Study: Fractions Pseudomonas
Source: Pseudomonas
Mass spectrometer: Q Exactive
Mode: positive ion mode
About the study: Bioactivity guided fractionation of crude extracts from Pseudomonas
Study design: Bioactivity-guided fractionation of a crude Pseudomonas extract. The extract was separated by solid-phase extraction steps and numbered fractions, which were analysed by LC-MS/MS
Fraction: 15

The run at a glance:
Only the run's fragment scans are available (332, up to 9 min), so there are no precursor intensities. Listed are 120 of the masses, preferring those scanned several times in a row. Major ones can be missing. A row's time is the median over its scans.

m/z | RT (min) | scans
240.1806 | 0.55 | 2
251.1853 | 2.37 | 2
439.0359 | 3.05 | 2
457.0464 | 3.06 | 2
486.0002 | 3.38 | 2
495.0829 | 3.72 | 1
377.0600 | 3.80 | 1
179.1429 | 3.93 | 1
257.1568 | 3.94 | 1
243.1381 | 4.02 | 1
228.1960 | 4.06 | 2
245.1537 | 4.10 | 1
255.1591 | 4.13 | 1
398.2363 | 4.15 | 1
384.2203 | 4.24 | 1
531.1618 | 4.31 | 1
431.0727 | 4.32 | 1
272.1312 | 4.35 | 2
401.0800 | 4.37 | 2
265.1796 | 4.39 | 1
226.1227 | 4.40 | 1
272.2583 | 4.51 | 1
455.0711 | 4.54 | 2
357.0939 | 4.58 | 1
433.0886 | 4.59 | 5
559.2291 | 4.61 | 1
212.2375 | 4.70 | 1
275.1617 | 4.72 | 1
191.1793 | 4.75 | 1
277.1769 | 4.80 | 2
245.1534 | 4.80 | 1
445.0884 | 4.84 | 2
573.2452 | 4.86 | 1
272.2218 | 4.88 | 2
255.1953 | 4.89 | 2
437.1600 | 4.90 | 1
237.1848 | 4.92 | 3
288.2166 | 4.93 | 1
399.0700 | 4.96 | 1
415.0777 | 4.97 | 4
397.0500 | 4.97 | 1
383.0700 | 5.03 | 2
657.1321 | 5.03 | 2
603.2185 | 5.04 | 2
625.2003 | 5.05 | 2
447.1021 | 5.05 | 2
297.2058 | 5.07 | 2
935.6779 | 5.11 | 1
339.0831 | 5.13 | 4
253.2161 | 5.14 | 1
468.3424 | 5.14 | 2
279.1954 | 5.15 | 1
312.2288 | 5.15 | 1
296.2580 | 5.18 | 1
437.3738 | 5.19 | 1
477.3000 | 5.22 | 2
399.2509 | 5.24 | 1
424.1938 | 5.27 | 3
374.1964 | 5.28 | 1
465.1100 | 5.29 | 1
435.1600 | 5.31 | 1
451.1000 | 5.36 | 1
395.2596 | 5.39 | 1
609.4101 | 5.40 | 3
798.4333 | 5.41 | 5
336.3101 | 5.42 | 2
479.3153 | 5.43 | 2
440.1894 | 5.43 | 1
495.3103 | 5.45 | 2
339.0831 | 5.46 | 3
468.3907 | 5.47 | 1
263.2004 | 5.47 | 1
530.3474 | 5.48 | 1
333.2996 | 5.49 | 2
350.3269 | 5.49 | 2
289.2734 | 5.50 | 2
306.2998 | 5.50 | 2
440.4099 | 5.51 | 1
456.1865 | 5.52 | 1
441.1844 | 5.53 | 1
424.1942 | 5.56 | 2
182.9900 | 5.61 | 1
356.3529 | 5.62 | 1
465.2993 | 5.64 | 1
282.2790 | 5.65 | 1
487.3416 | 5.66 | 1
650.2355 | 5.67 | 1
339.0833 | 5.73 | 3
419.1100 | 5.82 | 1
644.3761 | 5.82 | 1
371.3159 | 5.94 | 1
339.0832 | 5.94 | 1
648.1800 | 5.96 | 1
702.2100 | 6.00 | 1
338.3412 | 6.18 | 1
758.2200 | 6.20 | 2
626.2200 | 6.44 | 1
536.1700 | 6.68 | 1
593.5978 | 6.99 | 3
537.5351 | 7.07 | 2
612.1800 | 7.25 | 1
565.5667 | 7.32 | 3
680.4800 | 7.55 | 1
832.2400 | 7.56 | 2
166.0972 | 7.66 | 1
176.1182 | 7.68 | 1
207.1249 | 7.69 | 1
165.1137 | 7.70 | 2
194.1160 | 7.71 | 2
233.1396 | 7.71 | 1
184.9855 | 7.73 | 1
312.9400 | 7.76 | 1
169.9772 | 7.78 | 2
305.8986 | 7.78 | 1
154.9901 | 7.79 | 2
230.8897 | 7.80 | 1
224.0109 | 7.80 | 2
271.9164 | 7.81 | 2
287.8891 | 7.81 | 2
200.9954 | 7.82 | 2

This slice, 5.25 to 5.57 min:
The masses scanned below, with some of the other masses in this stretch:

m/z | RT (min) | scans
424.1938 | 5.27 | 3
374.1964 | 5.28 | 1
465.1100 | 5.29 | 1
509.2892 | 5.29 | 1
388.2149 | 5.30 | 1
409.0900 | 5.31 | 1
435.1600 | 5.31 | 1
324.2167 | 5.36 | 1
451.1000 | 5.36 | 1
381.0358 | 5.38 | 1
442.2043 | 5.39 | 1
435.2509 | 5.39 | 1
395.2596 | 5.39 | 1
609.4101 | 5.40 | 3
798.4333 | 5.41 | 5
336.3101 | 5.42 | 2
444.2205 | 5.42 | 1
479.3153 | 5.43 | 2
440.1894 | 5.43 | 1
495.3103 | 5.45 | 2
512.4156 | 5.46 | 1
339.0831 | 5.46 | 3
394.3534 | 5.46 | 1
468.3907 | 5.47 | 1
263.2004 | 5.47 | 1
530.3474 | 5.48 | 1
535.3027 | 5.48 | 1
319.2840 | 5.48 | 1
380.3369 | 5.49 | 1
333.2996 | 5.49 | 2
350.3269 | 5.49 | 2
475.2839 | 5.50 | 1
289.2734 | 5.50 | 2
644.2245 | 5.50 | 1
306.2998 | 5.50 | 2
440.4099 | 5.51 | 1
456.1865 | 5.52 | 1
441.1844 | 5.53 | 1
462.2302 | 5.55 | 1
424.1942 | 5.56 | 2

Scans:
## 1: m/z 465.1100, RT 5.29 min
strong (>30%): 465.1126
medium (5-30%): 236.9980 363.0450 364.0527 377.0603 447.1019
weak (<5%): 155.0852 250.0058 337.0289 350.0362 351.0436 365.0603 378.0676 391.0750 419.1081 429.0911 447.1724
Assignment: Low-mass fragments fit 155.0852 C12H11+. Tentative formulas, best first: C18H22N2NaO11+ 0.37; C15H26KN2O12+ 0.09. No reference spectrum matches.

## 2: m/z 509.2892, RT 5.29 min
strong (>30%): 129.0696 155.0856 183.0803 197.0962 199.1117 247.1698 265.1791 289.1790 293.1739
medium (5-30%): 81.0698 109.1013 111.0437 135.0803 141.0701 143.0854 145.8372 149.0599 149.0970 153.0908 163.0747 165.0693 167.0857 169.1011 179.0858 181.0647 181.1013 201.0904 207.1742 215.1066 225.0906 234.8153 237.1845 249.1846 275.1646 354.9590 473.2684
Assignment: Tentative composition C31H41O6+. Confidence 0.59.
Fragment ions: 81.0698 C6H9+; 109.1013 C8H13+; 111.0437 C6H7O2+; 129.0696 C10H9+; 135.0803 C9H11O+; 141.0701 C11H9+; 143.0854 C11H11+; 149.0599 C9H9O2+; 149.0970 C10H13O+; 153.0908 C9H13O2+; 155.0856 C12H11+; 163.0747 C10H11O2+; 165.0693 C13H9+; 167.0857 C13H11+; 169.1011 C13H13+; 179.0858 C14H11+; 181.0647 C13H9O+; 181.1013 C14H13+; 183.0803 C13H11O+; 197.0962 C14H13O+; 199.1117 C14H15O+; 201.0904 C13H13O2+; 207.1742 C14H23O+; 215.1066 C14H15O2+; 225.0906 C15H13O2+; 237.1845 C15H25O2+; 247.1698 C16H23O2+; 249.1846 C16H25O2+; 265.1791 C16H25O3+; 275.1646 C17H23O3+; 289.1790 C18H25O3+; 293.1739 C17H25O4+; 473.2684 C31H37O4+

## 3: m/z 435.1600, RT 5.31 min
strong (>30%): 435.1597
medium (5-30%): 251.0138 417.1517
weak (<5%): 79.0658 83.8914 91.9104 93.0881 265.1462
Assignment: Formula: undetermined. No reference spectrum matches.

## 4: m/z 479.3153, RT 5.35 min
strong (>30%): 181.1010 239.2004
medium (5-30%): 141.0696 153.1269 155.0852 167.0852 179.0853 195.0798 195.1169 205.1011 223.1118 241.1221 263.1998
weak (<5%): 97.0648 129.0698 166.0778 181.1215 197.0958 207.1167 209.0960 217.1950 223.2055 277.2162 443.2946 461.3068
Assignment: Tentative composition C31H43O4+. Confidence 0.81.
Fragment ions: 97.0648 C6H9O+; 141.0696 C11H9+; 153.1269 C10H17O+; 155.0852 C12H11+; 167.0852 C13H11+; 179.0853 C14H11+; 181.1010 C14H13+; 181.1215 C11H17O2+; 195.0798 C14H11O+; 195.1169 C15H15+; 205.1011 C16H13+; 223.1118 C16H15O+; 239.2004 C15H27O2+; 241.1221 C16H17O2+; 263.1998 C17H27O2+

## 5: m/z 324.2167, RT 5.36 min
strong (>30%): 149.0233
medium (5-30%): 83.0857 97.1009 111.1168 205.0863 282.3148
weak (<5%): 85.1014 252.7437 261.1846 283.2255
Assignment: Likely formula C18H26O4 ([M+NH4]+, ion C18H30NO4+). Confidence 0.92.
Fragment ions: 83.0857 C6H11+; 97.1009 C7H13+; 111.1168 C8H15+; 149.0233 C8H5O3+

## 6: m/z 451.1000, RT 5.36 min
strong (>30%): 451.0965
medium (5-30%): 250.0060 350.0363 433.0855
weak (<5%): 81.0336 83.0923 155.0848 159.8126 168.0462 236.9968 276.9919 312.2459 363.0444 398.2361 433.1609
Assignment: Low-mass fragments fit 155.0848 C12H11+, 81.0336 C5H5O+. Tentative formulas, best first: C20H18ClF2N4O4+ 0.10. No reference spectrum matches.

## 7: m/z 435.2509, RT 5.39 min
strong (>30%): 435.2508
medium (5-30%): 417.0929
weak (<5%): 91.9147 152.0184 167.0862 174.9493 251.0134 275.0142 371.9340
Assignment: Tentative composition C23H40KO5+. Another ion of the same compound would help confirm this.

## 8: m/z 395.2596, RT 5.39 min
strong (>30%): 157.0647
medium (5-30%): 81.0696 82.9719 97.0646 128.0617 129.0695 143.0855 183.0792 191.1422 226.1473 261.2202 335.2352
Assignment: Tentative composition C26H35O3+. A better scan would help confirm this. Confidence 0.82.
Fragment ions: 81.0696 C6H9+; 97.0646 C6H9O+; 128.0617 C10H8+•; 129.0695 C10H9+; 143.0855 C11H11+; 157.0647 C11H9O+; 191.1422 C13H19O+; 261.2202 C18H29O+; 335.2352 C24H31O+

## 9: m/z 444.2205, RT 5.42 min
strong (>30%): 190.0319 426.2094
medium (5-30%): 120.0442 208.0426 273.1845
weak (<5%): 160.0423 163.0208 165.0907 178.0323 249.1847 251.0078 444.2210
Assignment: Likely formula C25H33NO4S ([M+H]+, ion C25H34NO4S+). Confidence 0.97.
Fragment ions: 120.0442 C7H6NO+; 190.0319 C10H8NOS+; 208.0426 C10H10NO2S+; 273.1845 C18H25O2+; 426.2094 C25H32NO3S+; 444.2210 precursor

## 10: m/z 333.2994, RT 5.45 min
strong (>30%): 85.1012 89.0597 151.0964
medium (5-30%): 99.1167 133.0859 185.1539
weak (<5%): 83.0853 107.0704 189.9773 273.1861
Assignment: The ion is C19H41O4+. Confidence 1.00.
Fragment ions: 85.1012 C6H13+; 99.1167 C7H15+; 151.0964 C6H15O4+

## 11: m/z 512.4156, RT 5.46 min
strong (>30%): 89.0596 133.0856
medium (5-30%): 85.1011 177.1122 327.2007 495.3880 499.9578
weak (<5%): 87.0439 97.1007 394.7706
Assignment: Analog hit: Polidocanol | CCCCCCCCCCCCOCCOCCOCCOCCOCCOCCOCCOCCOCCO | [M+NH4]+ | delta -88.0524 | -C4H8O2. Ion C26H58NO8+, neutral C26H54O8. The scaffold is a hypothesis.
Fragment ions: 85.1011 C6H13+; 87.0439 C4H7O2+; 89.0596 C4H9O2+; 97.1007 C7H13+; 133.0856 C6H13O3+; 177.1122 C8H17O4+; 327.2007 C14H31O8+; 495.3880 C26H55O8+

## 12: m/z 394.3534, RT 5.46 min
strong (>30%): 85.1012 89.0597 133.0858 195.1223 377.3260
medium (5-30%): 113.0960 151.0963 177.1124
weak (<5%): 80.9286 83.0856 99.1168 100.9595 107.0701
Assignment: Likely formula C21H44O5 ([M+NH4]+, ion C21H48NO5+). Confidence 0.95.
Fragment ions: 85.1012 C6H13+; 113.0960 C7H13O+; 151.0963 C6H15O4+; 195.1223 C8H19O5+; 377.3260 C21H45O5+
Candidates for C21H44O5 [M+NH4]+, with the chance of each: 2-[2-[2-(2-tridecoxyethoxy)ethoxy]ethoxy]ethanol, CCCCCCCCCCCCCOCCOCCOCCOCCO (0.13); 2-[2-[2-(2-tridecan-7-yloxyethoxy)ethoxy]ethoxy]ethanol, CCCCCCC(CCCCCC)OCCOCCOCCOCCO (0.06); CCCCCCCCCCCC(C)OCCOCCOCCOCCO (in silico) (0.04); not listed (0.77)

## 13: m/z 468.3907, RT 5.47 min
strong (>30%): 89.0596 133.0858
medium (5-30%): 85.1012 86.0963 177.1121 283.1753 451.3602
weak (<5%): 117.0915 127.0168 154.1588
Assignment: Likely formula C24H50O7 ([M+NH4]+, ion C24H54NO7+). Confidence 0.82.
Fragment ions: 85.1012 C6H13+; 283.1753 C12H27O7+; 451.3602 C24H51O7+
Candidates for C24H50O7 [M+NH4]+, with the chance of each: Hexaethylene glycol monododecyl ether, CCCCCCCCCCCCOCCOCCOCCOCCOCCOCCO (0.38); CCCCCCCCCCC(C)OCCOCCOCCOCCOCCOCCO (in silico) (0.05); not listed (0.57)

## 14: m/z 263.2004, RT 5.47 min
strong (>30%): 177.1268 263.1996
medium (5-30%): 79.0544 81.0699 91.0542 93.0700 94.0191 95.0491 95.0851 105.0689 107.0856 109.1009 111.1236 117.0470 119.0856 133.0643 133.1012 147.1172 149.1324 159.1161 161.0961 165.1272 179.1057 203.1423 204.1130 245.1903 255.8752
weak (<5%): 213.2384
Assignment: The ion is C17H27O2+. Confidence 1.00.
Fragment ions: 79.0544 C6H7+; 81.0699 C6H9+; 91.0542 C7H7+; 93.0700 C7H9+; 95.0491 C6H7O+; 95.0851 C7H11+; 105.0689 C8H9+; 107.0856 C8H11+; 109.1009 C8H13+; 119.0856 C9H11+; 133.0643 C9H9O+; 133.1012 C10H13+; 147.1172 C11H15+; 149.1324 C11H17+; 159.1161 C12H15+; 161.0961 C11H13O+; 165.1272 C11H17O+; 177.1268 C12H17O+; 179.1057 C11H15O2+; 203.1423 C14H19O+; 245.1903 C17H25O+; 263.1996 precursor

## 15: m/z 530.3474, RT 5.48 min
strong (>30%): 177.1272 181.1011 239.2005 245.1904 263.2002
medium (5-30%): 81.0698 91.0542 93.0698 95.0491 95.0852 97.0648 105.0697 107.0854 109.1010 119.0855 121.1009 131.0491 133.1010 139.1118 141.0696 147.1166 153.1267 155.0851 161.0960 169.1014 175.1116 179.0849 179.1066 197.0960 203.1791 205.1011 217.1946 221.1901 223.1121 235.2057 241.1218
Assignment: Likely formula C31H44O6 ([M+NH4]+, ion C31H48NO6+). Confidence 0.92.
Fragment ions: 81.0698 C6H9+; 91.0542 C7H7+; 93.0698 C7H9+; 95.0491 C6H7O+; 95.0852 C7H11+; 97.0648 C6H9O+; 105.0697 C8H9+; 107.0854 C8H11+; 109.1010 C8H13+; 119.0855 C9H11+; 121.1009 C9H13+; 131.0491 C9H7O+; 133.1010 C10H13+; 139.1118 C9H15O+; 141.0696 C11H9+; 147.1166 C11H15+; 153.1267 C10H17O+; 155.0851 C12H11+; 161.0960 C11H13O+; 169.1014 C13H13+; 175.1116 C12H15O+; 177.1272 C12H17O+; 179.0849 C14H11+; 179.1066 C11H15O2+; 181.1011 C14H13+; 197.0960 C14H13O+; 203.1791 C15H23+; 205.1011 C16H13+; 217.1946 C16H25+; 221.1901 C15H25O+; 223.1121 C16H15O+; 235.2057 C16H27O+; 239.2005 C15H27O2+; 241.1218 C16H17O2+; 245.1904 C17H25O+; 263.2002 C17H27O2+

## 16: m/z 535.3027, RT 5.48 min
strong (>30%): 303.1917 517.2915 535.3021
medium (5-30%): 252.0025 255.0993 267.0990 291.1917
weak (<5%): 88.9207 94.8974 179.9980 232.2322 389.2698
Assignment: Elutes with scan 15, and together they fit one molecule, C31H44O6, as [M+NH4]+ there and [M+Na]+ here. The ion is then C31H44NaO6+.
Fragment ions: 255.0993 C14H16NaO3+; 267.0990 C15H16NaO3+; 291.1917 C16H28NaO3+; 303.1917 C17H28NaO3+; 389.2698 C24H37O4+; 517.2915 C31H42NaO5+; 535.3021 precursor

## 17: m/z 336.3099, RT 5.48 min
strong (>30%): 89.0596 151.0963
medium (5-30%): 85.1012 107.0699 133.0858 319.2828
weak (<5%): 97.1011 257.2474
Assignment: [M+NH4]+ of C18H38O4; probably Triethylene Glycol Monododecyl Ether, CCCCCCCCCCCCOCCOCCOCCO or a near isomer. Confidence 0.72.
Fragment ions: 85.1012 C6H13+; 107.0699 C4H11O3+; 151.0963 C6H15O4+; 319.2828 C18H39O4+

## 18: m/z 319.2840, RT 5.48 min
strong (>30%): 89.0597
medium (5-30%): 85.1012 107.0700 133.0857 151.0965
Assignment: Comes out with scan 17, and together they fit one molecule, C18H38O4, as [M+NH4]+ there and [M+H]+ here. C18H38O4, [M+H]+: Triethylene Glycol Monododecyl Ether or an isomer (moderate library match). CCCCCCCCCCCCOCCOCCOCCO Chain isomers are possible.
Fragment ions: 85.1012 C6H13+; 107.0700 C4H11O3+; 151.0965 C6H15O4+

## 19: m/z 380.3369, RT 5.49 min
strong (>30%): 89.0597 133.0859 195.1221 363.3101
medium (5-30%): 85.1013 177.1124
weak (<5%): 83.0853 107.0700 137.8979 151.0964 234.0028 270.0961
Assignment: [M+NH4]+ of C20H42O5; probably 3,6,9,12-Tetraoxatetracosan-1-ol, CCCCCCCCCCCCOCCOCCOCCOCCO or a near isomer. Confidence 0.83.
Fragment ions: 85.1013 C6H13+; 151.0964 C6H15O4+; 195.1221 C8H19O5+; 363.3101 C20H43O5+

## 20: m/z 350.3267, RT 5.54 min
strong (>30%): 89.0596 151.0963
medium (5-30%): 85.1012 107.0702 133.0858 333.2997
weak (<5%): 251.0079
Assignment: Likely formula C19H40O4 ([M+NH4]+, ion C19H44NO4+). Confidence 0.94.
Fragment ions: 85.1012 C6H13+; 107.0702 C4H11O3+; 151.0963 C6H15O4+; 333.2997 C19H41O4+
Candidates for C19H40O4 [M+NH4]+, with the chance of each: 2-[2-(2-tridecoxyethoxy)ethoxy]ethanol, CCCCCCCCCCCCCOCCOCCOCCO (0.50); 2-[2-(2-tridecan-2-yloxyethoxy)ethoxy]ethanol, CCCCCCCCCCCC(C)OCCOCCOCCO (0.09); not listed (0.41)

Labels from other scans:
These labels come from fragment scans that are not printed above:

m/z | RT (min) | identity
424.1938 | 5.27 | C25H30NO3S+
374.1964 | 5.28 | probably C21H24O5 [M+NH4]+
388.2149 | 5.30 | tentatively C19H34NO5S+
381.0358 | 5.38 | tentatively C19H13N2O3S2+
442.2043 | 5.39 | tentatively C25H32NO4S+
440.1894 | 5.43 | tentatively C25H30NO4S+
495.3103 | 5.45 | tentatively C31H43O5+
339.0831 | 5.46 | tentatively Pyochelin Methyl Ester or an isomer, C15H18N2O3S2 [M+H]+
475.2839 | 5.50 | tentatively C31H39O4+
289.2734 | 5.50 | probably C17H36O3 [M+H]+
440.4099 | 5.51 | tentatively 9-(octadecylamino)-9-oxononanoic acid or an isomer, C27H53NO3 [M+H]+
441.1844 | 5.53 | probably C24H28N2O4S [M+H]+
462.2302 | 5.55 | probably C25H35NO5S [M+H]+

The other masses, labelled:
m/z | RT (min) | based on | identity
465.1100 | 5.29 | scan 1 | unassigned
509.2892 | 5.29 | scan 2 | tentatively C31H41O6+
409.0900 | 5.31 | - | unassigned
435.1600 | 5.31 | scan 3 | unassigned
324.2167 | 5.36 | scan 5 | probably C18H26O4 [M+NH4]+
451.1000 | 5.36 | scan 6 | unassigned
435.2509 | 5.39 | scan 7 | tentatively C23H40KO5+
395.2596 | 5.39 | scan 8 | tentatively C26H35O3+
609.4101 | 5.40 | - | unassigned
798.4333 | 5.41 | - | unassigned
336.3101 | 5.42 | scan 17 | likely Triethylene Glycol Monododecyl Ether or an isomer, C18H38O4 [M+NH4]+, usually a lab contaminant
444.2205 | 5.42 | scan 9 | probably C25H33NO4S [M+H]+
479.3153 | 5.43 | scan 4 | tentatively C31H43O4+
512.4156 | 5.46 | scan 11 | probably C26H54O8 [M+NH4]+
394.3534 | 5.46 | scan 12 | probably C21H44O5 [M+NH4]+
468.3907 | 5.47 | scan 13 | probably C24H50O7 [M+NH4]+
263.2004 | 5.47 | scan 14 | C17H27O2+
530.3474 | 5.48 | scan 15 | probably C31H44O6 [M+NH4]+
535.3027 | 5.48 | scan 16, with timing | probably [M+Na]+ of the molecule that gives 530.3474 (C31H44O6)
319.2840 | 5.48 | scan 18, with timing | probably [M+H]+ of the molecule that gives 336.3101 (likely Triethylene Glycol Monododecyl Ether or an isomer), usually a lab contaminant
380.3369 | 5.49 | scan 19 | likely 3,6,9,12-Tetraoxatetracosan-1-ol or an isomer, C20H42O5 [M+NH4]+, usually a lab contaminant
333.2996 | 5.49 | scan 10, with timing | probably [M+H]+ of the molecule that gives 350.3269 (C19H40O4)
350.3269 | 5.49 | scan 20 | probably C19H40O4 [M+NH4]+
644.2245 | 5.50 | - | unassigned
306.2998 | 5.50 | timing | probably [M+NH4]+ of the molecule that gives 289.2734 (C17H36O3)
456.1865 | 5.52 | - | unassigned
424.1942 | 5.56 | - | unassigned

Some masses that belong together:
- At 5.42 min, 2 masses probably come from one molecule, likely Triethylene Glycol Monododecyl Ether or an isomer (C18H38O4), usually a lab contaminant: 336.3101 [M+NH4]+ and 319.2840 [M+H]+.
- At 5.48 min, 2 masses probably come from one molecule, C31H44O6: 530.3474 [M+NH4]+ and 535.3027 [M+Na]+.
- At 5.49 min, 2 masses probably come from one molecule, C19H40O4: 350.3269 [M+NH4]+ and 333.2996 [M+H]+.
- At 5.50 min, 2 masses probably come from one molecule, C17H36O3: 289.2734 [M+H]+ and 306.2998 [M+NH4]+.